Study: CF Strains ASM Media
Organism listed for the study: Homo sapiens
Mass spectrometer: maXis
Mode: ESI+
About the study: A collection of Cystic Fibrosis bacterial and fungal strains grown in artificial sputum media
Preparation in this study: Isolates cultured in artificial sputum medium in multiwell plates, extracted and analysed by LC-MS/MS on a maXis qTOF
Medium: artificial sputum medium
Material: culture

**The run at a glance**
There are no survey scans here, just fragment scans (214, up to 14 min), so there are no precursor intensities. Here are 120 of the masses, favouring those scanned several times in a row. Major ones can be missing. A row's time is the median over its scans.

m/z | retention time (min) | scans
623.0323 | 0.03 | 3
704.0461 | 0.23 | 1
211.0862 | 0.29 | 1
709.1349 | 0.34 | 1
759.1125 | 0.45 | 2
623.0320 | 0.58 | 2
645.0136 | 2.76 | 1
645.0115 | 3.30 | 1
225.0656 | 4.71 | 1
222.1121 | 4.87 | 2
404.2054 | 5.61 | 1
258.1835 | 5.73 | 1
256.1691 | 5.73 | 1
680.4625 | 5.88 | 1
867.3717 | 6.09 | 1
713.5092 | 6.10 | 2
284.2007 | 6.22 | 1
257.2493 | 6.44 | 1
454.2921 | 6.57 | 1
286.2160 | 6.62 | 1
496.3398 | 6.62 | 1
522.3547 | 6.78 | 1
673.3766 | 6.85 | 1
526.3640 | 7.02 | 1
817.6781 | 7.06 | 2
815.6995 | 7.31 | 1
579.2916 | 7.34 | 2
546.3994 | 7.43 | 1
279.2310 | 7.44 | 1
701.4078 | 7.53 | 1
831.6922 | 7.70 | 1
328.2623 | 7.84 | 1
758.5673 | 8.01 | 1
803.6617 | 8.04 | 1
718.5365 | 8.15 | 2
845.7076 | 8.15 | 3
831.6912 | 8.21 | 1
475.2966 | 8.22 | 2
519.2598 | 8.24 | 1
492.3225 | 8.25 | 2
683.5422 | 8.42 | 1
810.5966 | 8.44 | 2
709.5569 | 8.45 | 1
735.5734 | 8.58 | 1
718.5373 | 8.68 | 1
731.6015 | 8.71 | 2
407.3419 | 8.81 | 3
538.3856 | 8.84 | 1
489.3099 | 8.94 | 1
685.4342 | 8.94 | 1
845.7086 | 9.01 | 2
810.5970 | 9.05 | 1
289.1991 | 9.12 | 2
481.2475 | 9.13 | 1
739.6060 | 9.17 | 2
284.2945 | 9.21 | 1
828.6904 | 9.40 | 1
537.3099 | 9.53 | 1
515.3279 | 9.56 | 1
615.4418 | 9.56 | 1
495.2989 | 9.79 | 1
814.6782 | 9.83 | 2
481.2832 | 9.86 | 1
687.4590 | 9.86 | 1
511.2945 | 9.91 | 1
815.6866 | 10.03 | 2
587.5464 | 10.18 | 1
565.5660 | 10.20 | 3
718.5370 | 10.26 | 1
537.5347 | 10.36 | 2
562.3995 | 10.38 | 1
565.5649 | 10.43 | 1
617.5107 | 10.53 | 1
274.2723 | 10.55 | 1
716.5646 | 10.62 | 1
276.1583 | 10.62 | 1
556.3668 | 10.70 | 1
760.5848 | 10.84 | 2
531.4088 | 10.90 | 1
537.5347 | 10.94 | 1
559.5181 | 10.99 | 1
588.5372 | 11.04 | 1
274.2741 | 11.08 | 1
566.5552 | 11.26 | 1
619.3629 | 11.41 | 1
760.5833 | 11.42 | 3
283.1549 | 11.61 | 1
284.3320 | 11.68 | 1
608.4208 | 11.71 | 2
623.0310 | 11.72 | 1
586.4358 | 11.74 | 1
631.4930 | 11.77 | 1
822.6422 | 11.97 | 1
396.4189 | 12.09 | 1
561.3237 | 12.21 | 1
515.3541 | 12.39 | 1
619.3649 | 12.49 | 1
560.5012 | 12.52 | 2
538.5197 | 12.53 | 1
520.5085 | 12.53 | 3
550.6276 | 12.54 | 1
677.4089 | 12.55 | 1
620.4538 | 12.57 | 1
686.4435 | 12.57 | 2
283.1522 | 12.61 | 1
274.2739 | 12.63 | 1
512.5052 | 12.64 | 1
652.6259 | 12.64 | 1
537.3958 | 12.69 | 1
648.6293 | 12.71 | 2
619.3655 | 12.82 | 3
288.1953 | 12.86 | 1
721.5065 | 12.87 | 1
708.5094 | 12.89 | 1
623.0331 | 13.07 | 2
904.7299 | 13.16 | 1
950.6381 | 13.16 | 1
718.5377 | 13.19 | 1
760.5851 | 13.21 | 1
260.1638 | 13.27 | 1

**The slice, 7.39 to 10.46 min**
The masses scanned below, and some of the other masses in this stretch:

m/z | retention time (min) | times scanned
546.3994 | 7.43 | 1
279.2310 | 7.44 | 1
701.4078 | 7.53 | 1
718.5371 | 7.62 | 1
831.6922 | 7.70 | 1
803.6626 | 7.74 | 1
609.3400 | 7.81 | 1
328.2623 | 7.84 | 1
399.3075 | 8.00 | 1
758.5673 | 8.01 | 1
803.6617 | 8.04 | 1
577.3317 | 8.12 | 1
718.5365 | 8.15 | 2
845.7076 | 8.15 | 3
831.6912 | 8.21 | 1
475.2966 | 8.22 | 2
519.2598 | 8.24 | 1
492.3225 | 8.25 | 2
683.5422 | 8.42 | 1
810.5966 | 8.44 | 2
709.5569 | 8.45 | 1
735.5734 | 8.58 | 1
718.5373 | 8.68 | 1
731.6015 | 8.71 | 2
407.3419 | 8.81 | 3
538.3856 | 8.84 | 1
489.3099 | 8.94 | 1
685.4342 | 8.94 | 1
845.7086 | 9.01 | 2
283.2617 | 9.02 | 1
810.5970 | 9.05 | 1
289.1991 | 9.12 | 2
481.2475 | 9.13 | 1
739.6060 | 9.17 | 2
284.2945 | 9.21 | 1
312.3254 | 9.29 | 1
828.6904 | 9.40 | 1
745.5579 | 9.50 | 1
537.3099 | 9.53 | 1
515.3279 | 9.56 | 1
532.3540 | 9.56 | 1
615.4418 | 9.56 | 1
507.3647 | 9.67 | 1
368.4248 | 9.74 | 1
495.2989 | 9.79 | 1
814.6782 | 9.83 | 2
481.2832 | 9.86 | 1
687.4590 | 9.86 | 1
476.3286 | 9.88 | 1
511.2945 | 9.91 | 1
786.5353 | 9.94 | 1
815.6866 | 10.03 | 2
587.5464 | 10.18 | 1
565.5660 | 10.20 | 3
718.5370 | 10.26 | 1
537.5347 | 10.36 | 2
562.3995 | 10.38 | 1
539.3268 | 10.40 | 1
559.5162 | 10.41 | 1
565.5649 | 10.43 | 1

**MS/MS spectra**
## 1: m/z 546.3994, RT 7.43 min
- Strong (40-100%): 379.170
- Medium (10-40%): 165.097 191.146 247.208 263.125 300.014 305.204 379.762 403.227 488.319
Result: Tentative composition C29H56NO8+. This spectrum alone may not be enough to confirm it. Much of the strong signal is not assigned to this ion.

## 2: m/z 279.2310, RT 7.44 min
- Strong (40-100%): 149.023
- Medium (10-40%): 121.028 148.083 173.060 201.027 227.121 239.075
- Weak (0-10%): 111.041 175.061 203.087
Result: Tentative composition C16H32NaO2+. Another ion of the same compound would help confirm this. Much of the strong signal is not assigned to this ion.

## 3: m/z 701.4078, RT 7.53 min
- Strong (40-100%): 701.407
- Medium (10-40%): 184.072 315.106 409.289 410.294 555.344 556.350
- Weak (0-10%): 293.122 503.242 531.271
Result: Not annotated.

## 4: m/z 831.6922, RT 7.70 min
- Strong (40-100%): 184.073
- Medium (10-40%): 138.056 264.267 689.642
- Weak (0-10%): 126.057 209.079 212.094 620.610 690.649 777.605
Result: Tentative composition C47H96N2O7P+.
Fragment ions:
138.056: C7H8NO2+
184.073: C5H15NO4P+
209.079: C11H13O4+
264.267: C18H34N+
620.610: C44H78N+
690.649: C41H89NO4P+

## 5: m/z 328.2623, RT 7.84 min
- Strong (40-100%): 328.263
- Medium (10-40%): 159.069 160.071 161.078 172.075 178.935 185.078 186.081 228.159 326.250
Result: Composition C22H34NO+; not identified further. This scan alone may not settle the call.

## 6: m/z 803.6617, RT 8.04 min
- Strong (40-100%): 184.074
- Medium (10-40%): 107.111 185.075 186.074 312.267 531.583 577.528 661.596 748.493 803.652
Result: C45H92N2O7P+; most likely C45H91N2O7P as [M+H]+. No structure assigned.
Fragment ions:
184.074: C5H15NO4P+
531.583: C38H75+

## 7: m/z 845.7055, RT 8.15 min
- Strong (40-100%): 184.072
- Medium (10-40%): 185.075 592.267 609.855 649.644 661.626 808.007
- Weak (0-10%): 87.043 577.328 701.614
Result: A weak lead: PC O-40:2, C48H94NO7P, [M+NH4]+. This scan alone may not settle the call.
Fragment ions:
184.072: C5H15NO4P+

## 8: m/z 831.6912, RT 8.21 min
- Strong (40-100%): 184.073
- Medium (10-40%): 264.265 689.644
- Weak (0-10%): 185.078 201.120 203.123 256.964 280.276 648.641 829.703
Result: Tentative composition C47H96N2O7P+. This scan alone may not settle the call.
Fragment ions:
184.073: C5H15NO4P+
648.641: C46H82N+

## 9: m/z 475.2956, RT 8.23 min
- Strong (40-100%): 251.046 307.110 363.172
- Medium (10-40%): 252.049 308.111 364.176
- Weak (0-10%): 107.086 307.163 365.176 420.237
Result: [M+H]+ of C28H43O4P; best candidate, uncertain: bis(2,4-ditert-butylphenyl) hydrogen phosphate, CC(C)(C)c1ccc(OP(=O)(O)Oc2ccc(C(C)(C)C)cc2C(C)(C)C)c(C(C)(C)C)c1.
Fragment ions:
107.086: C8H11+
251.046: C12H12O4P+
307.110: C16H20O4P+
363.172: C20H28O4P+
Candidates for C28H43O4P [M+H]+, with the chance of each:
bis(2,4-ditert-butylphenyl) hydrogen phosphate, CC(C)(C)c1ccc(OP(=O)(O)Oc2ccc(C(C)(C)C)cc2C(C)(C)C)c(C(C)(C)C)c1 (66%)
none of these (34%)

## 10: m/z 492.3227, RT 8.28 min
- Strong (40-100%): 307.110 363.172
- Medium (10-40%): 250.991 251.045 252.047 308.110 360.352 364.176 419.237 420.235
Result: Elutes with scan 9, and together they fit one molecule, C28H43O4P, as [M+H]+ there and [M+NH4]+ here. Going by this scan only: Tentative composition C30H42N3O3+. This scan alone may not settle the call.
Fragment ions:
307.110: C18H15N2O3+
363.172: C22H23N2O3+
419.237: C26H31N2O3+

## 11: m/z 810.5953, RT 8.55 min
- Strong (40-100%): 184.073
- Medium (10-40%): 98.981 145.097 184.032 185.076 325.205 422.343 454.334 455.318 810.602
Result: C46H85NO8P+; most likely C46H84NO8P as [M+H]+. No structure assigned. This scan alone may not settle the call.
Fragment ions:
184.073: C5H15NO4P+
810.602: precursor

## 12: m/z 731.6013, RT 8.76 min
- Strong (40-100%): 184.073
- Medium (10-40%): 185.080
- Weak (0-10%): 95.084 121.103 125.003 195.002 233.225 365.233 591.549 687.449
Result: Tentative composition C41H84N2O6P+.
Fragment ions:
121.103: C9H13+
184.073: C5H15NO4P+
233.225: C17H29+

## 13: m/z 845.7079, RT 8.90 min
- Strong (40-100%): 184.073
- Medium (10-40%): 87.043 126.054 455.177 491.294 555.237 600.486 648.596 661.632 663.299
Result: A weak lead: PC O-40:2, C48H94NO7P, [M+NH4]+.
Fragment ions:
87.043: C4H7O2+
126.054: C6H8NO2+
184.073: C5H15NO4P+
648.596: C41H78NO4+

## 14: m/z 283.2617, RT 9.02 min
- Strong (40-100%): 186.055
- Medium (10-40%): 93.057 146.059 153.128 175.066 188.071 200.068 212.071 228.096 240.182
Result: Tentative composition C18H35O2+. This scan alone may not settle the call. Much of the strong signal is not assigned to this ion.

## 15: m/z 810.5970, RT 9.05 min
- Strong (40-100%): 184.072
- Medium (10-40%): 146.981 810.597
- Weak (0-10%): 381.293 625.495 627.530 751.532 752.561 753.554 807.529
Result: C46H85NO8P+; most likely C46H84NO8P as [M+H]+. No structure assigned. Likely class: Glycerophospholipids.
Fragment ions:
184.072: C5H15NO4P+
625.495: C37H70O5P+
751.532: C43H76O8P+
752.561: C43H79NO7P+
810.597: precursor

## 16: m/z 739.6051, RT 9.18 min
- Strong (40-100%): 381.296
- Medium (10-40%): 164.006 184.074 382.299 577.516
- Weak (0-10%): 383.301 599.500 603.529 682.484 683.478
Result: Composition C42H84NaO8+; not identified further. This scan alone may not settle the call.
Fragment ions:
381.296: C21H42NaO4+
577.516: C35H70NaO4+
603.529: C37H72NaO4+

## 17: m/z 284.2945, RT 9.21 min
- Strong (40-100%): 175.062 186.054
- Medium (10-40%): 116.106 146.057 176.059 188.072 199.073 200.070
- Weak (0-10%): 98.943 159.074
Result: Tentative composition C18H38NO+. Much of the strong signal is not assigned to this ion.

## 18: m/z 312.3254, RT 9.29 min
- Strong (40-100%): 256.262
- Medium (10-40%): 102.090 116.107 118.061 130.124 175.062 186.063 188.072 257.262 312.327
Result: C20H42NO+; most likely C20H41NO as [M+H]+. No structure assigned.

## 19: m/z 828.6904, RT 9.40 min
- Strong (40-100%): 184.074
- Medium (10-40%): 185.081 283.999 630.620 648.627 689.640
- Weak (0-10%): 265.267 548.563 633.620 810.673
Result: Losses from the precursor: C6H12O6 to 648.627. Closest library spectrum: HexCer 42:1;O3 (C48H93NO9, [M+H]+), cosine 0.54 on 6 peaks; too weak to name it.

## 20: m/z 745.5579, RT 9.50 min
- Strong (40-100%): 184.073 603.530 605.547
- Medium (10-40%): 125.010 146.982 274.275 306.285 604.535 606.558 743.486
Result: No annotation.

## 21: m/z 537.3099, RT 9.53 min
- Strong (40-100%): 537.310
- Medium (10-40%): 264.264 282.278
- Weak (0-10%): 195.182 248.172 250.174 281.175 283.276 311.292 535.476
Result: Tentative composition C31H47NaO4P+. Another ion of the same compound would help confirm this.

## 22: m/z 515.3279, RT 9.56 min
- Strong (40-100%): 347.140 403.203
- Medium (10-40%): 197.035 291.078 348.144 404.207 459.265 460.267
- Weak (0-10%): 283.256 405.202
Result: C31H48O4P+; most likely C31H47O4P as [M+H]+. No structure assigned.
Fragment ions:
197.035: C9H10O3P+
291.078: C15H16O4P+
347.140: C19H24O4P+
403.203: C23H32O4P+
459.265: C27H40O4P+
Candidates for C31H47O4P [M+H]+, with the chance of each:
CC(=O)CP(=O)(Oc1ccc(C(C)(C)C)cc1C(C)(C)C)Oc1ccc(C(C)(C)C)cc1C(C)(C)C (in silico) (6%)
CC(C)(C)c1cc2c(c(C(C)(C)C)c1)OP(=O)(O)Oc1c(cc(C(C)(C)C)cc1C(C)(C)C)CCC2 (6%)
none of these (88%)

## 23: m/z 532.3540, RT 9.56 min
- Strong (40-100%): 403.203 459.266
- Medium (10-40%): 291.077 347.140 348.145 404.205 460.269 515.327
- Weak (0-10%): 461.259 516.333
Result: Elutes with scan 22, and the two masses fit one molecule, C31H47O4P, as [M+H]+ there and [M+NH4]+ here. From this scan alone: Tentative composition C33H46N3O3+. This scan alone may not settle the call.
Fragment ions:
291.077: C17H11N2O3+
347.140: C21H19N2O3+
403.203: C25H27N2O3+
459.266: C29H35N2O3+
515.327: C33H43N2O3+

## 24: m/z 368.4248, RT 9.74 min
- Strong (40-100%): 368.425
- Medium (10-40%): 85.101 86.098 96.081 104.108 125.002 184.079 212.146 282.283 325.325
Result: Tentative composition C25H54N+. This scan alone may not settle the call.

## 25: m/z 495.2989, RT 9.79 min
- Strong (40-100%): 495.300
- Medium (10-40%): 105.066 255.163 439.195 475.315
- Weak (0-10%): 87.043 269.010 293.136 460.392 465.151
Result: Composition C29H45NaO3P+; not identified further. Another ion of the same compound would help confirm this.

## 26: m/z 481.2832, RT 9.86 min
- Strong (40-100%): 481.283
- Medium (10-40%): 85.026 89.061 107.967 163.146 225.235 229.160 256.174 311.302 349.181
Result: Composition C28H43NaO3P+; not identified further. Another ion of the same compound would help confirm this.

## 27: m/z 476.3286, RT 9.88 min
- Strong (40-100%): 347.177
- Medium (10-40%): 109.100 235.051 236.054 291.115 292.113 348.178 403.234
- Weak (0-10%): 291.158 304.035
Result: Tentative composition C30H42N3O2+.
Fragment ions:
291.115: C18H15N2O2+
347.177: C22H23N2O2+

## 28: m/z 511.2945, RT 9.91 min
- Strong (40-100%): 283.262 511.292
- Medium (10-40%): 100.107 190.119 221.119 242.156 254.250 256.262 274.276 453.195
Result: Tentative composition C29H45NaO4P+. Another ion of the same compound would help confirm this.

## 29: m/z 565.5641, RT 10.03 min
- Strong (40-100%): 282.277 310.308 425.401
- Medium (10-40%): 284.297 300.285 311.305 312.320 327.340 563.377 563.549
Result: Composition C36H73N2O2+; not identified further. This scan alone may not settle the call. Much of the strong signal is not assigned to this ion.

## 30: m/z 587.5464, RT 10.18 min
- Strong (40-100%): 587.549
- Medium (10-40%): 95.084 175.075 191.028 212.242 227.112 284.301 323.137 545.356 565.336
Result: Tentative composition C36H72N2NaO2+. Another ion of the same compound would help confirm this. Much of the strong signal is not assigned to this ion.

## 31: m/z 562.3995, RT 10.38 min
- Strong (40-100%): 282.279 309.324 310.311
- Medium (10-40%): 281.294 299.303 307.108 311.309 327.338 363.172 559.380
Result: Tentative composition C33H57NO4P+.
Fragment ions:
282.279: C18H36NO+
307.108: C16H20O4P+
310.311: C20H40NO+
363.172: C20H28O4P+
Candidates for C33H53O4P [M+NH4]+, with the chance of each:
bis(2,4-ditert-butylphenyl) pentyl phosphate, CCCCCOP(=O)(Oc1ccc(C(C)(C)C)cc1C(C)(C)C)Oc1ccc(C(C)(C)C)cc1C(C)(C)C (12%)
none of these (88%)

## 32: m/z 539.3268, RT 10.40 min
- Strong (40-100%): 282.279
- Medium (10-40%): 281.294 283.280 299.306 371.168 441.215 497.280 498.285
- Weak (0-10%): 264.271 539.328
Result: Tentative composition C31H49NaO4P+. Another ion of the same compound would help confirm this. Much of the strong signal is not assigned to this ion.

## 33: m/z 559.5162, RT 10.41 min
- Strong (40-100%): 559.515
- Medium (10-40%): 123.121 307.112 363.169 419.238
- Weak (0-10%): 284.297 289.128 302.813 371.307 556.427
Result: Tentative composition C34H68N2NaO2+. Another ion of the same compound would help confirm this.

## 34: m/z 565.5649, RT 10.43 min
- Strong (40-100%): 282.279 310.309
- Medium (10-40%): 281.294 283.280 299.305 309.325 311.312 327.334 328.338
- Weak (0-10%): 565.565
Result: [M+H]+ of C36H72N2O2; probably N-[2-(hexadecanoylamino)ethyl]octadecanamide, CCCCCCCCCCCCCCCCCC(=O)NCCNC(=O)CCCCCCCCCCCCCCC or a near isomer.
Fragment ions:
281.294: C18H37N2+
282.279: C18H36NO+
299.305: C18H39N2O+
309.325: C20H41N2+
310.309: C20H40NO+
565.565: precursor

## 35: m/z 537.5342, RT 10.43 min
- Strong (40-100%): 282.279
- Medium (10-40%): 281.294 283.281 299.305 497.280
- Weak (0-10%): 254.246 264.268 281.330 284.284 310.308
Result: Tentative composition C34H69N2O2+.
Fragment ions:
254.246: C16H32NO+
264.268: C18H34N+
281.294: C18H37N2+
282.279: C18H36NO+
299.305: C18H39N2O+
310.308: C20H40NO+
Candidates for C34H68N2O2 [M+H]+, with the chance of each:
N-[2-(hexadecanoylamino)ethyl]hexadecanamide, CCCCCCCCCCCCCCCC(=O)NCCNC(=O)CCCCCCCCCCCCCCC (29%)
none of these (71%)

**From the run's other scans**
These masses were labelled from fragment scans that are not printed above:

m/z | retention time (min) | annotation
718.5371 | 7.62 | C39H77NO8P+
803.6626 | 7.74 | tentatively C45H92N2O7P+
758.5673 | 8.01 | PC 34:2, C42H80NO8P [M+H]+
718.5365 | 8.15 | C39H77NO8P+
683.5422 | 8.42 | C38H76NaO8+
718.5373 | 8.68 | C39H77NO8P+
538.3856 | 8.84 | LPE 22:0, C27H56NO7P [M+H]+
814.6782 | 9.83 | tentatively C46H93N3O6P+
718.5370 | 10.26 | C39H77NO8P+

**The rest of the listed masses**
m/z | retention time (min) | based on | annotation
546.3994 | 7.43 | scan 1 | tentatively C29H56NO8+ (the spectrum may be mixed)
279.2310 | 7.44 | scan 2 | tentatively C16H32NaO2+ (the spectrum may be mixed)
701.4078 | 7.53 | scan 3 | unknown
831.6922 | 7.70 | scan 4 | tentatively C47H96N2O7P+
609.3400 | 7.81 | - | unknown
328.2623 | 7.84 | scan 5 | probably C22H34NO+
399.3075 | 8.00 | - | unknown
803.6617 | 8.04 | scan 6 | probably C45H91N2O7P [M+H]+
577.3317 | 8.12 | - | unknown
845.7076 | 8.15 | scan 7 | tentatively PC O-40:2, C48H94NO7P [M+NH4]+
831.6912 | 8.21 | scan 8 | tentatively C47H96N2O7P+
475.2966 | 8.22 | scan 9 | tentatively bis(2,4-ditert-butylphenyl) hydrogen phosphate, C28H43O4P [M+H]+, usually a lab contaminant
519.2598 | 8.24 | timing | probably [M+2Na-H]+ of the molecule that gives 475.2966 (C28H43O4P), usually a lab contaminant
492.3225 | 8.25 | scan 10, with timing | tentatively C30H42N3O3+, though it may just be [M+NH4]+ of the molecule that gives 475.2966 (C28H43O4P), usually a lab contaminant
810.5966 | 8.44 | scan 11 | probably C46H84NO8P [M+H]+
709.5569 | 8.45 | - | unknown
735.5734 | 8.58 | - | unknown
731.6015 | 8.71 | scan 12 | tentatively C41H84N2O6P+
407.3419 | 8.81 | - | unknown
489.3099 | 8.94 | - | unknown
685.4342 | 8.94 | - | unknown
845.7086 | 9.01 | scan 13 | tentatively PC O-40:2, C48H94NO7P [M+NH4]+
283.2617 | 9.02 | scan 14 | tentatively C18H35O2+ (the spectrum may be mixed)
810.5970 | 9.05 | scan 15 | probably C46H84NO8P [M+H]+
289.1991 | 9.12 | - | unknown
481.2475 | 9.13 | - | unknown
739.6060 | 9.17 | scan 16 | probably C42H84NaO8+
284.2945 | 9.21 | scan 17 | tentatively C18H38NO+ (the spectrum may be mixed)
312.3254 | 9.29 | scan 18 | probably C20H41NO [M+H]+
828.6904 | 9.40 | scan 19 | unknown
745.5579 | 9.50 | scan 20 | unknown
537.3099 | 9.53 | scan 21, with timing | probably [M+Na]+ of the molecule that gives 515.3279 (C31H47O4P)
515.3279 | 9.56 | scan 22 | probably C31H47O4P [M+H]+
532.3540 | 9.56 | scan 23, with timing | tentatively C33H46N3O3+, though it may just be [M+NH4]+ of the molecule that gives 515.3279 (C31H47O4P)
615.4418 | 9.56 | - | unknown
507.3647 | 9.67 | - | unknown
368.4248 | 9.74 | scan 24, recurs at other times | tentatively C25H54N+ (perhaps background, or a peak's tail)
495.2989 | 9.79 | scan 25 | probably C29H45NaO3P+
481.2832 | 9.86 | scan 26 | probably C28H43NaO3P+
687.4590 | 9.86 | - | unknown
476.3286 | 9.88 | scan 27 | tentatively C30H42N3O2+
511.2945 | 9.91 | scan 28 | tentatively C29H45NaO4P+
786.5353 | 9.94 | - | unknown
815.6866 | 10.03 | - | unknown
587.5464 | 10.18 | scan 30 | tentatively C36H72N2NaO2+ (the spectrum may be mixed)
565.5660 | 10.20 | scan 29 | probably C36H73N2O2+ (the spectrum may be mixed)
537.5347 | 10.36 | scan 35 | tentatively C34H69N2O2+
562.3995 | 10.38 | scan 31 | tentatively C33H57NO4P+
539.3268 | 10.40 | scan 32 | tentatively C31H49NaO4P+ (the spectrum may be mixed)
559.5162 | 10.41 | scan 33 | tentatively C34H68N2NaO2+
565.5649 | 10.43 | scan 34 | likely N-[2-(hexadecanoylamino)ethyl]octadecanamide or an isomer, C36H72N2O2 [M+H]+, usually a lab contaminant

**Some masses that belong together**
- At 8.22 min, 2 masses probably come from one molecule, tentatively bis(2,4-ditert-butylphenyl) hydrogen phosphate (C28H43O4P), usually a lab contaminant: 475.2966 [M+H]+ and 519.2598 [M+2Na-H]+.
- At 9.56 min, 2 masses probably come from one molecule, C31H47O4P: 515.3279 [M+H]+ and 537.3099 [M+Na]+.